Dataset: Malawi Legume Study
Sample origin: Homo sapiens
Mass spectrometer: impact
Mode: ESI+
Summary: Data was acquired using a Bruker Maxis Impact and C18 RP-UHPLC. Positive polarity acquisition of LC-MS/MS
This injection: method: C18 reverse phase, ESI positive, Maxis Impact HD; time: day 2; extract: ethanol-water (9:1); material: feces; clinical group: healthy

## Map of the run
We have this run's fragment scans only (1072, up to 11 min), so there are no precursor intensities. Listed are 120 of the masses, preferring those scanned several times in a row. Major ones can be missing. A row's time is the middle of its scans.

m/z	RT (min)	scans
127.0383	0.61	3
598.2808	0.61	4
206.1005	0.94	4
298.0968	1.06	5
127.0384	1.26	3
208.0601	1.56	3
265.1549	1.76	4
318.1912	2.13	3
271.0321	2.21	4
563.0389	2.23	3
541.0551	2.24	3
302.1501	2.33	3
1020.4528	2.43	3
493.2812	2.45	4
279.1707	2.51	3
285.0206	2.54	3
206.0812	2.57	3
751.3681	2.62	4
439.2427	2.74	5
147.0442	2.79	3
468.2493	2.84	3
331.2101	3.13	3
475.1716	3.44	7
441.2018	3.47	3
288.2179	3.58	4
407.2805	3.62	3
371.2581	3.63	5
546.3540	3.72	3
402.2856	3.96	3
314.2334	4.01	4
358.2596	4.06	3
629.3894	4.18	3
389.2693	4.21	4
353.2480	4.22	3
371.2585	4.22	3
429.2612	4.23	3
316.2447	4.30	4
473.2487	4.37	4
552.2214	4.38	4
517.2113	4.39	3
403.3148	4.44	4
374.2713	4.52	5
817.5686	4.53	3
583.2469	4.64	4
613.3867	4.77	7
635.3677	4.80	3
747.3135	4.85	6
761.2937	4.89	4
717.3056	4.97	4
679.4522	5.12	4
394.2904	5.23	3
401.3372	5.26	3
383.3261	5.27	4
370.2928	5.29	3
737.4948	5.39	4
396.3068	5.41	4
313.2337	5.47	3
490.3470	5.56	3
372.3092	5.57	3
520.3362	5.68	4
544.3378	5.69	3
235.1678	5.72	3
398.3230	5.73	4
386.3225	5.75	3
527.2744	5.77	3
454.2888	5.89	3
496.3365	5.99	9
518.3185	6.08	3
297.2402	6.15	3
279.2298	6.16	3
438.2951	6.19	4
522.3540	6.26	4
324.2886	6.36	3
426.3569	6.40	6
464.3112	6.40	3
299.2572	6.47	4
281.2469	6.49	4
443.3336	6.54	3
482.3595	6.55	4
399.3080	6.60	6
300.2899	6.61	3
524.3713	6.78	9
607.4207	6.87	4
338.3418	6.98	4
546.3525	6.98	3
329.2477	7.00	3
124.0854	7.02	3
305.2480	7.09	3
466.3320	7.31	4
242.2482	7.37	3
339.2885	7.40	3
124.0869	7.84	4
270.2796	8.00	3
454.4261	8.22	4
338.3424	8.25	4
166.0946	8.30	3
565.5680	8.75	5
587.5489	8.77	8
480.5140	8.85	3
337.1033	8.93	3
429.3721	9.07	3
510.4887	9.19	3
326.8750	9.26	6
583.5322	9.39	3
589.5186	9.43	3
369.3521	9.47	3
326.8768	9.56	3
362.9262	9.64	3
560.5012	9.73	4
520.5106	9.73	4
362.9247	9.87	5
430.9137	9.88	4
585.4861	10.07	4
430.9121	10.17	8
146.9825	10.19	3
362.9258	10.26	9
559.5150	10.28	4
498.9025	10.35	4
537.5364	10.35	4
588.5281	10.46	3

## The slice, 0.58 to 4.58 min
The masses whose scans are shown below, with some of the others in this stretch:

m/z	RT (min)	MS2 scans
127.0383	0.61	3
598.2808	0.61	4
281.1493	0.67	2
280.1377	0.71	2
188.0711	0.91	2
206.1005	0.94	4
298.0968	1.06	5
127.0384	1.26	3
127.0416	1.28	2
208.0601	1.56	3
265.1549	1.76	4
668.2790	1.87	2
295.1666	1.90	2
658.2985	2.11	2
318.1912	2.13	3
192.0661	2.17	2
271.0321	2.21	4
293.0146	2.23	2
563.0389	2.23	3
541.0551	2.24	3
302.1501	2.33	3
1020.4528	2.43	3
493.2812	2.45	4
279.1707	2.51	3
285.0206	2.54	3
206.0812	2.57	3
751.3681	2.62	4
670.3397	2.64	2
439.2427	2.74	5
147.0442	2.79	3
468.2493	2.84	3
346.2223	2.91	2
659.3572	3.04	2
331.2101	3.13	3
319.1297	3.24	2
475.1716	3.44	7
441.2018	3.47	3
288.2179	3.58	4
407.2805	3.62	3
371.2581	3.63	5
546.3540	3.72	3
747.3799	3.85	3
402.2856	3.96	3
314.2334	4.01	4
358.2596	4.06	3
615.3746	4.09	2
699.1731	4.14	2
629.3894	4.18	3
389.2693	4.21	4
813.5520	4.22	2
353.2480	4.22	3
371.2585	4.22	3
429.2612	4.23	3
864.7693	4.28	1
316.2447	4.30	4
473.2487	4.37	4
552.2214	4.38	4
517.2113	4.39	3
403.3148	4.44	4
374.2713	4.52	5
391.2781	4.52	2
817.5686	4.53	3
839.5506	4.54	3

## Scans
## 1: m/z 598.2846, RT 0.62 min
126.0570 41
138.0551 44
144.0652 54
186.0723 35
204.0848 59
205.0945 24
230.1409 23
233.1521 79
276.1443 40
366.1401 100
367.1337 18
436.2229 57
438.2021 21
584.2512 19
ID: Ion C24H44N3O14+, likely [M+H]+ of C24H43N3O14; structure open. (p = 0.91). Class: Organooxygen compounds.
Peaks:
  138.0551: C7H8NO2+
  144.0652: C6H10NO3+
  186.0723: C3H12N3O6+
  276.1443: C12H22NO6+
  366.1401: C14H24NO10+
  367.1337: C13H23N2O10+
Structure candidates for C24H43N3O14 [M+H]+, most likely first:
  CCC(C)C(NC(=O)C(N)C(C)OC1OC(CO)C(O)C(OC2OC(CO)C(O)C(O)C2O)C1NC(C)=O)C(=O)O (in silico): 0.11
  CC(=O)NC1C(OC(C)C(N)C(=O)NC(CC(C)C)C(=O)O)OC(CO)C(O)C1OC1OC(CO)C(O)C(O)C1O (in silico): 0.04
  none of these: 0.85

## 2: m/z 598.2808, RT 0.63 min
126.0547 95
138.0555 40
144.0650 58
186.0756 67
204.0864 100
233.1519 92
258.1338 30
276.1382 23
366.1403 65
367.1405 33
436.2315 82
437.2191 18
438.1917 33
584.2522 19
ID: Ion C24H44N3O14+, likely [M+H]+ of C24H43N3O14; structure open. (p = 0.92). Class: Organooxygen compounds.
Peaks:
  126.0547: C6H8NO2+
  138.0555: C7H8NO2+
  144.0650: C6H10NO3+
  186.0756: C8H12NO4+
  204.0864: C8H14NO5+
  258.1338: C12H20NO5+
  276.1382: C19H18NO+
  366.1403: C14H24NO10+
  437.2191: C23H33O8+
  438.1917: C13H32N3O13+
Structure candidates for C24H43N3O14 [M+H]+, most likely first:
  CCC(C)C(NC(=O)C(N)C(C)OC1OC(CO)C(O)C(OC2OC(CO)C(O)C(O)C2O)C1NC(C)=O)C(=O)O (in silico): 0.11
  CC(=O)NC1C(OC(C)C(N)C(=O)NC(CC(C)C)C(=O)O)OC(CO)C(O)C1OC1OC(CO)C(O)C(O)C1O (in silico): 0.04
  none of these: 0.85

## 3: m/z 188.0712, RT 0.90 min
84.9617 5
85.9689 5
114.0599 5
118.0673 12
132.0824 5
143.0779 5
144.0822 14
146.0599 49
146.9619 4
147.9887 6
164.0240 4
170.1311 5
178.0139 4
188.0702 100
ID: The ion is C11H10NO2+. (p = 0.99).
Peaks:
  146.0599: C9H8NO+ loss of C2H2O
  188.0702: precursor

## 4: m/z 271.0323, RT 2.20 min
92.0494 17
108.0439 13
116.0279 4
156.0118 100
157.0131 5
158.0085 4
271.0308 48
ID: Putatively sulfamethizole (C9H10N4O2S2, [M+H]+): s1c(C)nnc1NS(=O)(=O)c1ccc(N)cc1. (Benzenoids / Benzene and substituted derivatives).
Peaks:
  92.0494: C6H6N+ from *c1ccc(N)cc1
  108.0439: C6H6NO+
  116.0279: C3H6N3S+
  156.0118: C6H6NO2S+ from *S(=O)(=O)c1ccc(N)cc1
  158.0085: C6H8NS2+
  271.0308: precursor

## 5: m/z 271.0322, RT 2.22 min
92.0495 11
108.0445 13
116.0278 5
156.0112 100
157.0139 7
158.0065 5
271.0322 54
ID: [M+H]+, C9H10N4O2S2, Cc1nnc(NS(=O)(=O)c2ccc(N)cc2)s1, sulfamethizole [level 2].
Peaks:
  92.0495: C6H6N+ from *c1ccc(N)cc1
  108.0445: C6H6NO+
  116.0278: C3H6N3S+
  156.0112: C6H6NO2S+ from *S(=O)(=O)c1ccc(N)cc1
  271.0322: precursor

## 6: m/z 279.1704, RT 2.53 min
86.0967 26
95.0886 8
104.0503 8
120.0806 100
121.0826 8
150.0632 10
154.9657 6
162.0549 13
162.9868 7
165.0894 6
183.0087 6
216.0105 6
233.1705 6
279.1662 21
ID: Ion C15H23N2O3+, likely [M+H]+ of C15H22N2O3; structure open. (p = 0.94).
Peaks:
  86.0967: C5H12N+
  104.0503: C7H6N+
  120.0806: C8H10N+
  162.0549: C9H8NO2+

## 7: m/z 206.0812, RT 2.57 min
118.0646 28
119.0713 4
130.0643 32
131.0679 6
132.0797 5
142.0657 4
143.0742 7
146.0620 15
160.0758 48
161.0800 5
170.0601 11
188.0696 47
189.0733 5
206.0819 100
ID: [M+H]+ of Indolelactic acid (C11H11NO3); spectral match. c1cccc2c(CC(O)C(=O)O)c[nH]c12.
Peaks:
  118.0646: C8H8N+ from *c1c[nH]c2ccccc12
  130.0643: C9H8N+ indolylmethyl (quinolinium)
  132.0797: C9H10N+ from *Cc1c[nH]c2ccccc12
  142.0657: C10H8N+ loss of CH2O2 + H2O
  160.0758: C10H10NO+ loss of CH2O2
  170.0601: C11H8NO+ loss of 2 H2O
  188.0696: C11H10NO2+ loss of H2O
  206.0819: precursor

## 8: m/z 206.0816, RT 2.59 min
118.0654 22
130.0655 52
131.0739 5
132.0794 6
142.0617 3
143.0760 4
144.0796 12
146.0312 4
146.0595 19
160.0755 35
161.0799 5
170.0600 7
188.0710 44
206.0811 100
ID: [M+H]+, C11H11NO3, O=C(O)C(O)Cc1c[nH]c2ccccc12, Indolelactic acid [level 2]. (Indoles and derivatives).
Peaks:
  118.0654: C8H8N+ from *c1c[nH]c2ccccc12
  130.0655: C9H8N+ indolylmethyl (quinolinium)
  144.0796: C10H10N+ loss of CH2O3
  146.0595: C9H8NO+ loss of C2H4O2
  160.0755: C10H10NO+ loss of CH2O2
  170.0600: C11H8NO+ loss of 2 H2O
  188.0710: C11H10NO2+ loss of H2O
  206.0811: precursor

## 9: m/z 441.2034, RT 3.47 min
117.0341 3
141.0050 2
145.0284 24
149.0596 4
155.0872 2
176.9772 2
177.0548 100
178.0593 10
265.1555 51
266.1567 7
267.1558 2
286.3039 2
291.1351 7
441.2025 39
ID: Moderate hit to Diferuloyl putrescine, C(CCNC(=O)C=Cc1ccc(O)c(OC)c1)CNC(=O)C=Cc1ccc(O)c(OC)c1; C24H28N2O6 as [M+H]+. The formula is firmer than the structure.
Peaks:
  117.0341: C8H5O+
  145.0284: C9H5O2+
  149.0596: C9H9O2+
  177.0548: C10H9O3+
  265.1555: C14H21N2O3+
  291.1351: C15H19N2O4+
  441.2025: precursor

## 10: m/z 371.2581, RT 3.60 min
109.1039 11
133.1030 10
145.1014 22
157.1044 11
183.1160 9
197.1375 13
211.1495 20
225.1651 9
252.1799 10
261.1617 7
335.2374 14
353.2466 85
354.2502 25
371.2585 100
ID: The ion is C24H35O3+. (p = 0.99).
Peaks:
  145.1014: C11H13+
  183.1160: C14H15+
  211.1495: C16H19+
  225.1651: C17H21+
  335.2374: C24H31O+ loss of 2 H2O
  353.2466: C24H33O2+ loss of H2O
  371.2585: precursor

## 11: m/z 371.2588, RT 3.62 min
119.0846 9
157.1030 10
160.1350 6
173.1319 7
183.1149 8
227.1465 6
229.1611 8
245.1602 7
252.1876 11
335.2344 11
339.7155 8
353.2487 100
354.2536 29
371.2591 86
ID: The ion is C24H35O3+. (p = 0.99).
Peaks:
  119.0846: C9H11+
  173.1319: C13H17+
  353.2487: C24H33O2+ loss of H2O
  371.2591: precursor

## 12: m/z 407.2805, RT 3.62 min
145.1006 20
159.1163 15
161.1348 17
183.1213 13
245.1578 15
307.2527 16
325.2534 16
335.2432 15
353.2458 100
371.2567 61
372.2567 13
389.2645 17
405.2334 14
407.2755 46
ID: The ion is C24H39O5+. (p = 1.00). Class: Steroids and steroid derivatives.
Peaks:
  145.1006: C11H13+
  159.1163: C12H15+
  325.2534: C23H33O+
  353.2458: C24H33O2+ loss of 3 H2O
  371.2567: C24H35O3+ loss of 2 H2O
  407.2755: precursor
Structure candidates for C24H38O5 [M+H]+, most likely first:
  7-Ketodeoxycholic acid, CC(CCC(=O)O)C1CCC2C3C(=O)CC4CC(O)CCC4(C)C3CC(O)C12C: 0.07
  3-alpha-7-beta-12-keto, CC(CCC(=O)O)C1CCC2C3C(O)CC4CC(O)CCC4(C)C3CC(=O)C12C: 0.04
  3beta,7alpha,12alpha-Trihydroxychol-5-en-24-oic Acid, CC(CCC(=O)O)C1CCC2C3C(O)C=C4CC(O)CCC4(C)C3CC(O)C12C: 0.04
  none of these: 0.85

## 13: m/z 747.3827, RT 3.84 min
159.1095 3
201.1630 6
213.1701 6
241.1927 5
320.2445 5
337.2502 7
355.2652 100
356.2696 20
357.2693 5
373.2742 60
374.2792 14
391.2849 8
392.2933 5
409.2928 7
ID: Ion C36H59O16+, likely [M+H]+ of C36H58O16; structure open. (p = 0.95).
Peaks:
  201.1630: C15H21+
  337.2502: C24H33O+
  355.2652: C24H35O2+
  373.2742: C24H37O3+
  391.2849: C24H39O4+
  409.2928: C24H41O5+
Structure candidates for C36H58O16 [M+H]+, most likely first:
  CC(CCC(=O)O)C1CCC2C3C(O)CC4CC(OC5OC(C(=O)O)C(OC6OC(CO)C(O)C(O)C6O)C(O)C5O)CCC4(C)C3CC(O)C12C (in silico): 0.09
  CC(CCC(=O)O)C1CCC2C3C(O)CC4CC(OC5OC(C(=O)O)C(O)C(OC6OC(CO)C(O)C(O)C6O)C5O)CCC4(C)C3CC(O)C12C (in silico): 0.07
  none of these: 0.84

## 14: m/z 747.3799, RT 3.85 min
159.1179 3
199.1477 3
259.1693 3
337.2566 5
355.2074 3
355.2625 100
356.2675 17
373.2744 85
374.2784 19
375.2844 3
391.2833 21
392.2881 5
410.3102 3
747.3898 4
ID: The ion is C36H59O16+. (p = 1.00). Class: Steroids and steroid derivatives.
Peaks:
  337.2566: C17H37O6+
  355.2625: C24H35O2+
  373.2744: C24H37O3+
  391.2833: C24H39O4+

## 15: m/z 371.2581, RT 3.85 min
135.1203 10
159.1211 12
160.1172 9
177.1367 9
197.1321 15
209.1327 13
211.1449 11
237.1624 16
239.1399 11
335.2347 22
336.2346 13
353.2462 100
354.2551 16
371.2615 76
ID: The ion is C24H35O3+. (p = 1.00).
Peaks:
  197.1321: C15H17+
  209.1327: C16H17+
  237.1624: C18H21+
  335.2347: C24H31O+ loss of 2 H2O
  353.2462: C24H33O2+ loss of H2O
  371.2615: precursor

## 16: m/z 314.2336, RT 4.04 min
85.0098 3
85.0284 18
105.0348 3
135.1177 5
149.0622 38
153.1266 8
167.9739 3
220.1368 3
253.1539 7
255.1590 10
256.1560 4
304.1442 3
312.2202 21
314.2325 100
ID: [M+H]+ of CAR 10:1, C17H31NO4 (rule-based lipid annotation).
Peaks:
  85.0284: C4H5O2+
  105.0348: C7H5O+
  135.1177: C10H15+
  153.1266: C10H17O+
  255.1590: C14H23O4+ loss of C3H9N
  256.1560: C13H22NO4+ loss of C4H10
  314.2325: precursor

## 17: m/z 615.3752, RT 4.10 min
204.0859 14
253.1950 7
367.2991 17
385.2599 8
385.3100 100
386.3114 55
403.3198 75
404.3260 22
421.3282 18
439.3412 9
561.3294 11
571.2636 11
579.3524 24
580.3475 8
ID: Ion C32H55O11+, likely [M+H]+ of C32H54O11; structure open. (p = 0.94). Class: Steroids and steroid derivatives.
Peaks:
  253.1950: C19H25+
  385.2599: C21H37O6+
  385.3100: C26H41O2+
  403.3198: C26H43O3+
  421.3282: C26H45O4+
  439.3412: C26H47O5+
  561.3294: C28H49O11+ loss of C4H6
  579.3524: C32H51O9+ loss of 2 H2O

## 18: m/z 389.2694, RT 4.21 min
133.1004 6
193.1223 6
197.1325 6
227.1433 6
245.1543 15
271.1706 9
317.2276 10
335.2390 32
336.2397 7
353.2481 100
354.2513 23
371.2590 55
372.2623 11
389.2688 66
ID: The ion is C24H37O4+. (p = 1.00). Class: Steroids and steroid derivatives.
Peaks:
  133.1004: C10H13+
  193.1223: C12H17O2+
  197.1325: C15H17+
  227.1433: C16H19O+
  245.1543: C16H21O2+
  271.1706: C18H23O2+
  317.2276: C24H29+
  335.2390: C24H31O+ loss of 3 H2O
  353.2481: C24H33O2+ loss of 2 H2O
  371.2590: C24H35O3+ loss of H2O
  389.2688: precursor

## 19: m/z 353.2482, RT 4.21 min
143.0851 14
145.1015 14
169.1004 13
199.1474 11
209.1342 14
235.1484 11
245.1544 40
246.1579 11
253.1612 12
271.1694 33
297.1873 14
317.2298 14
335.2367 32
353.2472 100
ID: The ion is C24H33O2+. (p = 1.00). Class: Steroids and steroid derivatives. Possibly formed in the source.
Peaks:
  143.0851: C11H11+
  145.1015: C11H13+
  169.1004: C13H13+
  199.1474: C15H19+
  209.1342: C16H17+
  235.1484: C18H19+
  245.1544: C16H21O2+
  271.1694: C18H23O2+ loss of C6H10
  297.1873: C20H25O2+ loss of C4H8
  335.2367: C24H31O+ loss of H2O
  353.2472: precursor

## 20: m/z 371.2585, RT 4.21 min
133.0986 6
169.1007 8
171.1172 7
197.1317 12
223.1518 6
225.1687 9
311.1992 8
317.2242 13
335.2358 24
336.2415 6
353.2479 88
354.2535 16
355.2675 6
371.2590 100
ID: The ion is C24H35O3+. (p = 1.00). Class: Steroids and steroid derivatives.
Peaks:
  169.1007: C13H13+
  171.1172: C13H15+
  197.1317: C15H17+
  311.1992: C21H27O2+ loss of C3H8O
  317.2242: C24H29+ loss of 3 H2O
  335.2358: C24H31O+ loss of 2 H2O
  353.2479: C24H33O2+ loss of H2O
  371.2590: precursor

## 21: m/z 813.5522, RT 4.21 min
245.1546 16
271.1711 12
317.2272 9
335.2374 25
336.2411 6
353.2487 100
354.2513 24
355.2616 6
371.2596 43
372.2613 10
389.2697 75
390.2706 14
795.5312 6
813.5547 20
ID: The ion is C48H77O10+. (p = 1.00). Class: Steroids and steroid derivatives.
Peaks:
  245.1546: C16H21O2+
  271.1711: C18H23O2+
  317.2272: C24H29+
  335.2374: C24H31O+
  353.2487: C24H33O2+
  355.2616: C24H35O2+
  371.2596: C24H35O3+
  389.2697: C24H37O4+
  813.5547: precursor

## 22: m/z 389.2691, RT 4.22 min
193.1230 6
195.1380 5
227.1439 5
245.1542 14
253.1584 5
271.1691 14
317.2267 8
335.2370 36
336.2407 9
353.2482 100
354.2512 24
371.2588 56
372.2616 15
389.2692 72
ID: The ion is C24H37O4+. (p = 1.00). Class: Steroids and steroid derivatives.
Peaks:
  193.1230: C12H17O2+
  195.1380: C12H19O2+
  227.1439: C16H19O+
  245.1542: C16H21O2+
  271.1691: C18H23O2+
  317.2267: C24H29+
  335.2370: C24H31O+ loss of 3 H2O
  353.2482: C24H33O2+ loss of 2 H2O
  371.2588: C24H35O3+ loss of H2O
  389.2692: precursor

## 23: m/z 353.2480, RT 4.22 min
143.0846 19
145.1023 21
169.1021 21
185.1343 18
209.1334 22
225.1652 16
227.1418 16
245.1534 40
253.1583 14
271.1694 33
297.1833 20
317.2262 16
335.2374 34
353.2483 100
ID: The ion is C24H33O2+. (p = 1.00). Class: Steroids and steroid derivatives. Possibly formed in the source.
Peaks:
  143.0846: C11H11+
  145.1023: C11H13+
  169.1021: C13H13+
  209.1334: C16H17+
  225.1652: C17H21+
  227.1418: C16H19O+
  245.1534: C16H21O2+
  253.1583: C18H21O+
  271.1694: C18H23O2+ loss of C6H10
  297.1833: C20H25O2+ loss of C4H8
  317.2262: C24H29+ loss of 2 H2O
  335.2374: C24H31O+ loss of H2O
  353.2483: precursor

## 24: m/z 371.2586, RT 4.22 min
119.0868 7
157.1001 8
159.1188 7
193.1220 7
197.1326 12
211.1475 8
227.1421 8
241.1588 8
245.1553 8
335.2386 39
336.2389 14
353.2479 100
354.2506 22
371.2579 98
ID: The ion is C24H35O3+. (p = 1.00). Class: Steroids and steroid derivatives.
Peaks:
  119.0868: C9H11+
  157.1001: C12H13+
  193.1220: C12H17O2+
  197.1326: C15H17+
  211.1475: C16H19+
  227.1421: C16H19O+
  241.1588: C17H21O+
  245.1553: C16H21O2+
  335.2386: C24H31O+ loss of 2 H2O
  353.2479: C24H33O2+ loss of H2O
  371.2579: precursor

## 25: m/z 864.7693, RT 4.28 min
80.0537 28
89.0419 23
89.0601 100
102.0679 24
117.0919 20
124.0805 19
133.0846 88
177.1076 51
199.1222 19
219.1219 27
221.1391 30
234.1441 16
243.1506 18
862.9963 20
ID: Small ions: 117.0919 C6H13O2+, 89.0601 C4H9O2+.

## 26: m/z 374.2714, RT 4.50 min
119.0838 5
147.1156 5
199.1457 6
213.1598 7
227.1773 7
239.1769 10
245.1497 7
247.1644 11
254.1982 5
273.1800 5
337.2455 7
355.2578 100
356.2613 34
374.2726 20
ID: Tentative composition C23H36NO3+. This scan alone may not settle the call.

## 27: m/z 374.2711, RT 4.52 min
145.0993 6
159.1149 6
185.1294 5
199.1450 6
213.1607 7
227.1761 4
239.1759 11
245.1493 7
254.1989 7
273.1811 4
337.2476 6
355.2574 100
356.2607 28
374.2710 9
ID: Tentative composition C23H36NO3+. This scan alone may not settle the call. Some main peaks are unassigned, so the spectrum may be mixed.

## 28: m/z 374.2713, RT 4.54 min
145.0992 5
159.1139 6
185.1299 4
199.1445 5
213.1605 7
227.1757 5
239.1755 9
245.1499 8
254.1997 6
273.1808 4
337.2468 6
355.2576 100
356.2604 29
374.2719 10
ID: Tentative composition C23H36NO3+. This scan alone may not settle the call. Some main peaks are unassigned, so the spectrum may be mixed.

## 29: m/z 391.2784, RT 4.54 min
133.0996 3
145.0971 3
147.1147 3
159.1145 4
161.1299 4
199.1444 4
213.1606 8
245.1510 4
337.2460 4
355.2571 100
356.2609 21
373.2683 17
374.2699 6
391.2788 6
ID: Formula candidates: C19H39N2O6+, score 0.18. Mass differences fit H2O to 373.2683, 2 H2O to 355.2571.

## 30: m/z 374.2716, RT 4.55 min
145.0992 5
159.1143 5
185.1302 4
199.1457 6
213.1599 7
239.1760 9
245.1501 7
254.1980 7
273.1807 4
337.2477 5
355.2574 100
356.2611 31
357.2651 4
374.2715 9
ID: Tentative composition C23H36NO3+. This scan alone may not settle the call. Some main peaks are unassigned, so the spectrum may be mixed.

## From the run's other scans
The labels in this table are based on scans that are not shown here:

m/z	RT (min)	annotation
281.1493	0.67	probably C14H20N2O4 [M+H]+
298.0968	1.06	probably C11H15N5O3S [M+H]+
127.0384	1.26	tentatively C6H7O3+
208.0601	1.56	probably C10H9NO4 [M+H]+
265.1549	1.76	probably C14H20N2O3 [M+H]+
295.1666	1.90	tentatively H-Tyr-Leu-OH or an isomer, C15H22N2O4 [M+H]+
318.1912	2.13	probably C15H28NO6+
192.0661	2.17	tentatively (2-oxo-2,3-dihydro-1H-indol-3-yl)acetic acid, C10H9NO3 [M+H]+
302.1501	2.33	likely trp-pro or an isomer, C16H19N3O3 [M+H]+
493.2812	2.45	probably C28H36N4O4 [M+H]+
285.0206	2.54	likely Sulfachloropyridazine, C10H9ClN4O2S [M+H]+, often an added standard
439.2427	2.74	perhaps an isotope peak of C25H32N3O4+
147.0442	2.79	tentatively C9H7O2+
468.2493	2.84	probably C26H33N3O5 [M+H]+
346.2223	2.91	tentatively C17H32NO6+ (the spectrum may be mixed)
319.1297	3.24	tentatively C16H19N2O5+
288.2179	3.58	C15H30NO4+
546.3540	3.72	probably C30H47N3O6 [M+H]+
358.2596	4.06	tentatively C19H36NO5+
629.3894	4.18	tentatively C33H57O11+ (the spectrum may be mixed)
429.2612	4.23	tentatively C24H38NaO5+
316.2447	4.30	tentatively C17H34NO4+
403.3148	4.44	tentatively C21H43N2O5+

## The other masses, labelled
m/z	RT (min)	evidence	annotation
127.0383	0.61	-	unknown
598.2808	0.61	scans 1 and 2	probably C24H43N3O14 [M+H]+
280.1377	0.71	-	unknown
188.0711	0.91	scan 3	C11H10NO2+
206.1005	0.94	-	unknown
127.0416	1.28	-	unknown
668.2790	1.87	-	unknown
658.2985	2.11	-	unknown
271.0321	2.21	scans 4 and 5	putatively sulfamethizole, C9H10N4O2S2 [M+H]+, often an added standard
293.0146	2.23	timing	probably [M+Na]+ of the molecule that gives 271.0321 (putatively sulfamethizole), often an added standard
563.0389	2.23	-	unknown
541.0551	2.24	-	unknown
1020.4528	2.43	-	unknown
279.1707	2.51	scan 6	probably C15H22N2O3 [M+H]+
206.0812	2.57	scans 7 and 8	putatively Indolelactic acid, C11H11NO3 [M+H]+
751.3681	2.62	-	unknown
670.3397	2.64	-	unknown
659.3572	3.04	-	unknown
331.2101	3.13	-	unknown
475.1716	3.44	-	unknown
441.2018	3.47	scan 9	tentatively Diferuloyl putrescine or an isomer, C24H28N2O6 [M+H]+
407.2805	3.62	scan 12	C24H39O5+
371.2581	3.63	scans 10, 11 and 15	C24H35O3+
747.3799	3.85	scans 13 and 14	probably C36H58O16 [M+H]+
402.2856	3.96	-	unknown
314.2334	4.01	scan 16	CAR 10:1, C17H31NO4 [M+H]+
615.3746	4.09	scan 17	probably C32H54O11 [M+H]+
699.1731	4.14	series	likely an ethoxylated polymer, one of a series with steps of C2H4O
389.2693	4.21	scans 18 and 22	C24H37O4+
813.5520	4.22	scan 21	C48H77O10+
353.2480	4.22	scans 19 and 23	C24H33O2+
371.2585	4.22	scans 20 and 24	C24H35O3+
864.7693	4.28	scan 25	unknown
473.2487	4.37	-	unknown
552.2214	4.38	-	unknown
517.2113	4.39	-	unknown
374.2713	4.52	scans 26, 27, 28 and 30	tentatively C23H36NO3+
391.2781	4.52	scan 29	unknown
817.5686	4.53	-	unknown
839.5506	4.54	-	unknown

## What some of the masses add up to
- At 2.21 min, 2 masses probably come from one molecule, putatively sulfamethizole (C9H10N4O2S2), often an added standard: 271.0321 [M+H]+ and 293.0146 [M+Na]+.